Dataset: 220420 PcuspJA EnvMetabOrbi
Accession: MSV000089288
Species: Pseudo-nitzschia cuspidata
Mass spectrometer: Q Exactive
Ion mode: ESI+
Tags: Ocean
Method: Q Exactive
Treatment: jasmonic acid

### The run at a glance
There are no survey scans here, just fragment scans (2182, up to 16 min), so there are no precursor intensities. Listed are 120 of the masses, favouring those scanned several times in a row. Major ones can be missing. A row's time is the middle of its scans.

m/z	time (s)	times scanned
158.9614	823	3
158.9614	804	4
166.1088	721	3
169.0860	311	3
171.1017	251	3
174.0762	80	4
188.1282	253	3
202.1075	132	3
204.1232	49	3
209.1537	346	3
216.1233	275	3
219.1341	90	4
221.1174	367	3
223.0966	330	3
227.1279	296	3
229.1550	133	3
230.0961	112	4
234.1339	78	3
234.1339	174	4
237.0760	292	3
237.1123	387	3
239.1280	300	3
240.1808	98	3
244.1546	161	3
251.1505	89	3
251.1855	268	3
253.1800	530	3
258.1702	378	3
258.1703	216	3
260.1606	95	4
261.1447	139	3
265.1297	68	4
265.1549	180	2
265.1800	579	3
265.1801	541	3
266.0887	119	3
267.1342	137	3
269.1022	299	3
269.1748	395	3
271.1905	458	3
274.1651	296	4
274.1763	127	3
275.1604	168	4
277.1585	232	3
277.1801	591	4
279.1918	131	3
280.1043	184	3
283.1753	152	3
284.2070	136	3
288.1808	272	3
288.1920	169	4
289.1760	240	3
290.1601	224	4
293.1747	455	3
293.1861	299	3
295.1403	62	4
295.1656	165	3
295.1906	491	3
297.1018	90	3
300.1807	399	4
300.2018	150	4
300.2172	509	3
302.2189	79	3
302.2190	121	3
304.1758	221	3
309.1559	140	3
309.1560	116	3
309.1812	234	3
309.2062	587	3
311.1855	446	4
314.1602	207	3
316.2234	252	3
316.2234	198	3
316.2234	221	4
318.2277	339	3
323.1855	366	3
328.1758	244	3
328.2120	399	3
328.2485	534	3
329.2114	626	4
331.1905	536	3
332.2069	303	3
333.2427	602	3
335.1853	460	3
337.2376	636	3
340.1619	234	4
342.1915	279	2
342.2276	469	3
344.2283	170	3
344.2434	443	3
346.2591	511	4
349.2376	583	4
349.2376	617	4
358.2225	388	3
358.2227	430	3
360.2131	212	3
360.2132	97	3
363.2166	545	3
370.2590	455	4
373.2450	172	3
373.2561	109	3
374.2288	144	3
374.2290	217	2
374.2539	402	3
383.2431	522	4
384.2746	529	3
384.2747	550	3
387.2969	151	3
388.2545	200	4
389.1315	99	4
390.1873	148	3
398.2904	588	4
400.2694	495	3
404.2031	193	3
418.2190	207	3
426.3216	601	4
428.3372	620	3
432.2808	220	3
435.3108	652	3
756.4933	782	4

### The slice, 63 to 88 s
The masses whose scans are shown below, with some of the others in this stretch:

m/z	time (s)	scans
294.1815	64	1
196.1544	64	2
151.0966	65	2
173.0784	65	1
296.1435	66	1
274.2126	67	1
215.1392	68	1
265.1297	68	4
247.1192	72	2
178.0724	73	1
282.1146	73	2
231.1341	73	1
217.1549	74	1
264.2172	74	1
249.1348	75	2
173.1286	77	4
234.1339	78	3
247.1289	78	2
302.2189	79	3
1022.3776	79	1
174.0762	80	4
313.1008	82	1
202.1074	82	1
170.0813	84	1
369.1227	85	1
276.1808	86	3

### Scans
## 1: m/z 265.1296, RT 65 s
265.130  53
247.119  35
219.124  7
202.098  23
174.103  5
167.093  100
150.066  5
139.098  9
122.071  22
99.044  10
Ion formula C12H17N4O3+; adduct and structure open.
Annotated peaks:
  265.130 precursor
  247.119 C12H15N4O2+
  219.124 C11H15N4O+
  202.098 C11H12N3O+
  174.103 C10H12N3+
  167.093 C7H11N4O+
  150.066 C7H8N3O+
  139.098 C6H11N4+
  122.071 C6H8N3+
  99.044 C5H7O2+

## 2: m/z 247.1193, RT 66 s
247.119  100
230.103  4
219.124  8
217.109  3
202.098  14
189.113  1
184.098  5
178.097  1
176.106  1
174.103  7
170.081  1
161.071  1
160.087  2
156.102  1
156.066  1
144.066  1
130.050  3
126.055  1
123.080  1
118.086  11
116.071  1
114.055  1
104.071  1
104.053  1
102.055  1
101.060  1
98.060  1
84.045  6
Ion C12H15N4O2+, likely [M+H]+ of C12H14N4O2; structure open.
Annotated peaks:
  247.119 precursor
  219.124 C11H15N4O+
  217.109 C11H13N4O+
  202.098 C11H12N3O+
  189.113 C10H13N4+
  178.097 C9H12N3O+
  174.103 C10H12N3+
  161.071 C9H9N2O+
  160.087 C9H10N3+
  126.055 C6H8NO2+
  116.071 C5H10NO2+
  114.055 C5H8NO2+
  104.071 C4H10NO2+
  102.055 C4H8NO2+
  101.060 C5H9O2+
  98.060 C5H8NO+
  84.045 C4H6NO+

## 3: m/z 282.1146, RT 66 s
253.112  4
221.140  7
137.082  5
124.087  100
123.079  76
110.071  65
Unknown.

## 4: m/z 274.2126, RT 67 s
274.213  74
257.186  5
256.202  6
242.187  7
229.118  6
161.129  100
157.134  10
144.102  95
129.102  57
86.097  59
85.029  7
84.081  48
Level 3: related to the [M+H]+ ion of H-Lys-Leu-OH, CC(C)CC(NC(=O)C(N)CCCCN)C(=O)O, with +CH2 (+14.0157 Da). Ion C13H28N3O3+, neutral C13H27N3O3. Treat the relationship as a lead only.
Annotated peaks:
  274.213 precursor
  257.186 C13H25N2O3+
  256.202 C13H26N3O2+
  242.187 C12H24N3O2+
  161.129 C7H17N2O2+
  157.134 C8H17N2O+
  144.102 C7H14NO2+
  129.102 C6H13N2O+
  86.097 C5H12N+
  84.081 C5H10N+

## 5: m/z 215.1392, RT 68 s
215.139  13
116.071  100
Tentative composition C10H19N2O3+. This spectrum alone may not be enough to confirm it.
Annotated peaks:
  215.139 precursor
  116.071 C5H10NO2+

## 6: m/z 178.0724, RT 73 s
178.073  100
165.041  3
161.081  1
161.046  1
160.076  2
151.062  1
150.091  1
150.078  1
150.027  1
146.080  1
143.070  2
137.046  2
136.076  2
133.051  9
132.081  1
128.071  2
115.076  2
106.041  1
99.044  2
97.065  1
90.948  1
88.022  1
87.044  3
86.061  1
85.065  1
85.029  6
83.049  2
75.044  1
Ion formula C7H8N5O+; adduct and structure open. A better scan would help confirm this.

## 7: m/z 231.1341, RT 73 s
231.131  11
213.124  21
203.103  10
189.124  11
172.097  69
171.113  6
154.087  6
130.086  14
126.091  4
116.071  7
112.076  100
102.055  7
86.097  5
Ion C10H19N2O4+, likely [M+H]+ of C10H18N2O4; structure open. Likely class: Carboxylic acids and derivatives.
Annotated peaks:
  213.124 C10H17N2O3+
  203.103 C8H15N2O4+
  189.124 C8H17N2O3+
  172.097 C8H14NO3+
  171.113 C8H15N2O2+
  154.087 C8H12NO2+
  130.086 C6H12NO2+
  126.091 C7H12NO+
  116.071 C5H10NO2+
  112.076 C6H10NO+
  102.055 C4H8NO2+
  86.097 C5H12N+

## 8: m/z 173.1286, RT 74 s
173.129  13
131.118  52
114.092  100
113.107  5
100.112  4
[M+H]+ of C8H16N2O2, probably N-(4-acetamidobutyl)acetamide, CC(=O)NCCCCNC(C)=O. Likely class: Carboxylic acids and derivatives.
Structure candidates for C8H16N2O2 [M+H]+, most likely first:
  N-(4-acetamidobutyl)acetamide, CC(=O)NCCCCNC(C)=O (0.76)
  none of these (0.24)
Annotated peaks:
  173.129 precursor
  131.118 C6H15N2O+
  114.092 C6H12NO+
  113.107 C6H13N2+
  100.112 C6H14N+

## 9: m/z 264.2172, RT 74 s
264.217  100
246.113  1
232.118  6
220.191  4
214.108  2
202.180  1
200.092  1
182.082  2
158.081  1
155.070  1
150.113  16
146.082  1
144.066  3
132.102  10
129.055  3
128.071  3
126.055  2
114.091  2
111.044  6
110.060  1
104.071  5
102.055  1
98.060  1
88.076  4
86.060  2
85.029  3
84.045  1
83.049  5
Tentative composition C13H30NO4+.
Annotated peaks:
  264.217 precursor
  220.191 C11H26NO3+
  202.180 C11H24NO2+
  150.113 C6H16NO3+
  132.102 C6H14NO2+
  129.055 C6H9O3+
  128.071 C6H10NO2+
  114.091 C6H12NO+
  111.044 C6H7O2+
  110.060 C6H8NO+
  104.071 C4H10NO2+
  102.055 C4H8NO2+
  98.060 C5H8NO+
  88.076 C4H10NO+
  86.060 C4H8NO+
  85.029 C4H5O2+
  84.045 C4H6NO+
  83.049 C5H7O+

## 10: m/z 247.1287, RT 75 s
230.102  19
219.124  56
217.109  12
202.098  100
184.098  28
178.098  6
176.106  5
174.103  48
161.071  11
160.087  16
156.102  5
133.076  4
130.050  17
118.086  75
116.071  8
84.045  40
Losses from the precursor: NH3 to 230.102, C5H7NO3 to 118.086. Low-mass fragments fit 174.103 C10H12N3+, 160.087 C9H10N3+, 156.102 C8H14NO2+, 130.050 C5H8NO3+, 118.086 C5H12NO2+, 116.071 C5H10NO2+, 84.045 C4H6NO+.

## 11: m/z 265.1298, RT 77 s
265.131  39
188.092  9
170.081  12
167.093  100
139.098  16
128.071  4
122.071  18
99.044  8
Ion C12H17N4O3+, likely [M+H]+ of C12H16N4O3; structure open.
Annotated peaks:
  265.131 precursor
  170.081 C8H12NO3+
  167.093 C7H11N4O+
  139.098 C6H11N4+
  128.071 C6H10NO2+
  122.071 C6H8N3+
  99.044 C5H7O2+

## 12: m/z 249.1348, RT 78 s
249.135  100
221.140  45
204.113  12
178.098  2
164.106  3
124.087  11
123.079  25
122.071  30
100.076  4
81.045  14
Ion C12H17N4O2+, likely [M+H]+ of C12H16N4O2; structure open. Likely class: Diazines.
Structure candidates for C12H16N4O2 [M+H]+, most likely first:
  CC(=CC=CO)N(C=O)Cc1cnc(C)nc1N (in silico) (0.13)
  none of these (0.87)
Annotated peaks:
  249.135 precursor
  204.113 C11H14N3O+
  178.098 C9H12N3O+
  124.087 C6H10N3+
  122.071 C6H8N3+
  100.076 C5H10NO+
  81.045 C4H5N2+

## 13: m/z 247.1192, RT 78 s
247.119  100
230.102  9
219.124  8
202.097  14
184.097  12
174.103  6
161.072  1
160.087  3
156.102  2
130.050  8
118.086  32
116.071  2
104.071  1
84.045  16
Ion C12H15N4O2+, likely [M+H]+ of C12H14N4O2; structure open.

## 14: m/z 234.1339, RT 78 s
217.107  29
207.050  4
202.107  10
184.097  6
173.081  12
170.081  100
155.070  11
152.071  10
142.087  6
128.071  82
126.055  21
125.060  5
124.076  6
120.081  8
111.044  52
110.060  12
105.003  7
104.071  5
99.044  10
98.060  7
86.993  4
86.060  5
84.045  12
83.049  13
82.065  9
Ion C10H20NO5+, likely [M+H]+ of C10H19NO5; structure open. Likely class: Organooxygen compounds.
Annotated peaks:
  217.107 C10H17O5+
  202.107 C9H16NO4+
  184.097 C9H14NO3+
  173.081 C8H13O4+
  170.081 C8H12NO3+
  155.070 C8H11O3+
  152.071 C8H10NO2+
  142.087 C7H12NO2+
  128.071 C6H10NO2+
  126.055 C6H8NO2+
  125.060 C7H9O2+
  124.076 C7H10NO+
  120.081 C8H10N+
  111.044 C6H7O2+
  110.060 C6H8NO+
  104.071 C4H10NO2+
  99.044 C5H7O2+
  98.060 C5H8NO+
  86.060 C4H8NO+
  84.045 C4H6NO+
  83.049 C5H7O+
  82.065 C5H8N+

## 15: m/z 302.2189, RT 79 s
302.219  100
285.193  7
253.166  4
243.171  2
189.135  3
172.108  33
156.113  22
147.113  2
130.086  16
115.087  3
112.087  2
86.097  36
Ion C13H28N5O3+, likely [M+H]+ of C13H27N5O3; structure open. Likely class: Carboxylic acids and derivatives.
Annotated peaks:
  302.219 precursor
  285.193 C13H25N4O3+
  253.166 C12H21N4O2+
  243.171 C12H23N2O3+
  189.135 C7H17N4O2+
  172.108 C7H14N3O2+
  156.113 C7H14N3O+
  147.113 C6H15N2O2+
  130.086 C6H12NO2+
  115.087 C5H11N2O+
  112.087 C5H10N3+
  86.097 C5H12N+

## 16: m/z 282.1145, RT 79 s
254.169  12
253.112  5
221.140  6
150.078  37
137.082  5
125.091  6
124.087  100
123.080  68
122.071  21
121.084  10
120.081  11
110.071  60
Low-mass fragments fit 150.078 C6H8N5+, 120.081 C8H10N+.

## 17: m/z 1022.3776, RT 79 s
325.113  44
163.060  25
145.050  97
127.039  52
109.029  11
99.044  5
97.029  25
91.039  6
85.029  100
Ion C37H68NO31+, likely [M+NH4]+ of C37H64O31; structure open.
Structure candidates for C37H64O31 [M+NH4]+, most likely first:
  COCC1OC(OC2C(CO)OC(OC3C(CO)OC(OCC4OC(OC5C(CO)OC(OC6C(CO)OC(O)C(O)C6O)C(O)C5O)C(O)C(O)C4O)C(O)C3O)C(O)C2O)C(O)C(O)C1O (0.04)
  COC1OC(COC2OC(COC3OC(COC4OC(CO)C(O)C(O)C4O)C(O)C(O)C3OC3OC(CO)C(O)C(O)C3O)C(O)C(O)C2OC2OC(CO)C(O)C(O)C2O)C(O)C(O)C1O (0.04)
  COC1OC(COC2OC(COC3OC(COC4OC(CO)C(O)C(O)C4O)C(O)C(OC4OC(CO)C(O)C(O)C4O)C3O)C(O)C(O)C2O)C(O)C(OC2OC(CO)C(O)C(O)C2O)C1O (0.03)
  none of these (0.89)
Annotated peaks:
  325.113 C12H21O10+
  163.060 C6H11O5+
  145.050 C6H9O4+
  127.039 C6H7O3+
  109.029 C6H5O2+
  99.044 C5H7O2+
  97.029 C5H5O2+
  91.039 C3H7O3+
  85.029 C4H5O2+

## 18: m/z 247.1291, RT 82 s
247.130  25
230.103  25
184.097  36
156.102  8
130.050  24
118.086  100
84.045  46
[M+H]+ of C10H18N2O5, probably gamma-glutamylvaline, CC(C)C(NC(=O)CCC(N)C(=O)O)C(=O)O. Likely class: Carboxylic acids and derivatives.
Structure candidates for C10H18N2O5 [M+H]+, most likely first:
  gamma-glutamylvaline, CC(C)C(NC(=O)CCC(N)C(=O)O)C(=O)O (0.72)
  2-amino-5-[[(1S)-1-carboxybutyl]amino]-5-oxopentanoic acid, CCCC(NC(=O)CCC(N)C(=O)O)C(=O)O (0.08)
  none of these (0.20)
Annotated peaks:
  247.130 precursor
  230.103 C10H16NO5+
  184.097 C9H14NO3+
  156.102 C8H14NO2+
  130.050 C5H8NO3+
  118.086 C5H12NO2+
  84.045 C4H6NO+

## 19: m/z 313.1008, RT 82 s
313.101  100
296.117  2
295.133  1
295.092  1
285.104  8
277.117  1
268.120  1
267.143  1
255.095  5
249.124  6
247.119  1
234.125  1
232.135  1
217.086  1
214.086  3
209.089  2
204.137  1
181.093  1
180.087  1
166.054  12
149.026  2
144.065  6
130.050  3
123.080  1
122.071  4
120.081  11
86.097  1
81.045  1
Low-mass fragments fit 144.065 C6H10NO3+, 130.050 C5H8NO3+, 122.071 C6H8N3+, 120.081 C8H10N+, 86.097 C5H12N+, 81.045 C4H5N2+.

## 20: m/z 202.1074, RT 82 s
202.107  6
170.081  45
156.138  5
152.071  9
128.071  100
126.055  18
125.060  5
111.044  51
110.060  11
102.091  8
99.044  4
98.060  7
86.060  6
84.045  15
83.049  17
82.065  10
Ion formula C9H16NO4+; adduct and structure open.
Annotated peaks:
  202.107 precursor
  170.081 C8H12NO3+
  152.071 C8H10NO2+
  128.071 C6H10NO2+
  126.055 C6H8NO2+
  125.060 C7H9O2+
  111.044 C6H7O2+
  110.060 C6H8NO+
  102.091 C5H12NO+
  99.044 C5H7O2+
  98.060 C5H8NO+
  86.060 C4H8NO+
  84.045 C4H6NO+
  83.049 C5H7O+
  82.065 C5H8N+

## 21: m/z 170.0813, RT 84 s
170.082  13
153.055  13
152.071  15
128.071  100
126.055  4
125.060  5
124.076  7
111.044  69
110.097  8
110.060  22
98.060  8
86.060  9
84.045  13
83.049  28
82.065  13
Ion formula C8H12NO3+; adduct and structure open. Possibly formed in the source.
Annotated peaks:
  170.082 precursor
  153.055 C8H9O3+
  152.071 C8H10NO2+
  128.071 C6H10NO2+
  126.055 C6H8NO2+
  125.060 C7H9O2+
  124.076 C7H10NO+
  111.044 C6H7O2+
  110.060 C6H8NO+
  98.060 C5H8NO+
  86.060 C4H8NO+
  84.045 C4H6NO+
  83.049 C5H7O+
  82.065 C5H8N+

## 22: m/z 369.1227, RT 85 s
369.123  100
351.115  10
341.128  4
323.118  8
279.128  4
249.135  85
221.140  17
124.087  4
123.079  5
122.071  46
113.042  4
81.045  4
Tentative formulas, best first: C15H21N4O5S+ 0.55. Top candidate: [M+H]+ of C15H20N4O5S. Under C15H21N4O5S+: fragments: 341.128 C14H21N4O4S+, 323.118 C14H19N4O3S+, 279.128 C13H19N4OS+, 249.135 C12H17N4O2+, 221.140 C11H17N4O+, 124.087 C6H10N3+, 122.071 C6H8N3+, 113.042 C6H9S+, 81.045 C4H5N2+.

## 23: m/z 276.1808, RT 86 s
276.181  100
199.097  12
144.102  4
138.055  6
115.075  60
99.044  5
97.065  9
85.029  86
Lipid: CAR 6:0;O (C13H25NO5, [M+H]+). Only the carbons, unsaturation and extra oxygens of the chain are known.
Annotated peaks:
  276.181 precursor
  199.097 C10H15O4+
  144.102 C7H14NO2+
  138.055 C7H8NO2+
  115.075 C6H11O2+
  99.044 C5H7O2+
  97.065 C6H9O+
  85.029 C4H5O2+

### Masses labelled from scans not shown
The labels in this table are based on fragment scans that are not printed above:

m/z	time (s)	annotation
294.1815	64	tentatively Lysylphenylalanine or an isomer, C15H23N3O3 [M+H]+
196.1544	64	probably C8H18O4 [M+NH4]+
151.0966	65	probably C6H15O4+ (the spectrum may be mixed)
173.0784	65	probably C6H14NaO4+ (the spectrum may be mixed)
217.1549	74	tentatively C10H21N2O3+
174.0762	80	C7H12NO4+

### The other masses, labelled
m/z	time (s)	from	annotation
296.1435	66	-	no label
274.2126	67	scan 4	probably C13H27N3O3 [M+H]+
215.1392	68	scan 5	tentatively C10H19N2O3+
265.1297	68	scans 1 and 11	probably C12H16N4O3 [M+H]+
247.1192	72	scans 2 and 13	probably C12H14N4O2 [M+H]+
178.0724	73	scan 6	probably C7H8N5O+
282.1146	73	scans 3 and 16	no label
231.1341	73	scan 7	probably C10H18N2O4 [M+H]+
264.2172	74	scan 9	tentatively C13H30NO4+
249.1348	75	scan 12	probably C12H16N4O2 [M+H]+
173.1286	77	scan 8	likely N-(4-acetamidobutyl)acetamide, C8H16N2O2 [M+H]+
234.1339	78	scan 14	probably C10H19NO5 [M+H]+
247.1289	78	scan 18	likely gamma-glutamylvaline, C10H18N2O5 [M+H]+
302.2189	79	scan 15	probably C13H27N5O3 [M+H]+
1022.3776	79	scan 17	probably C37H64O31 [M+NH4]+
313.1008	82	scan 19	no label
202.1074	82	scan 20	C9H16NO4+
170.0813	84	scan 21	C8H12NO3+
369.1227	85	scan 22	no label
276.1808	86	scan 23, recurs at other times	CAR 6:0;O, C13H25NO5 [M+H]+ (perhaps background, or a peak's tail)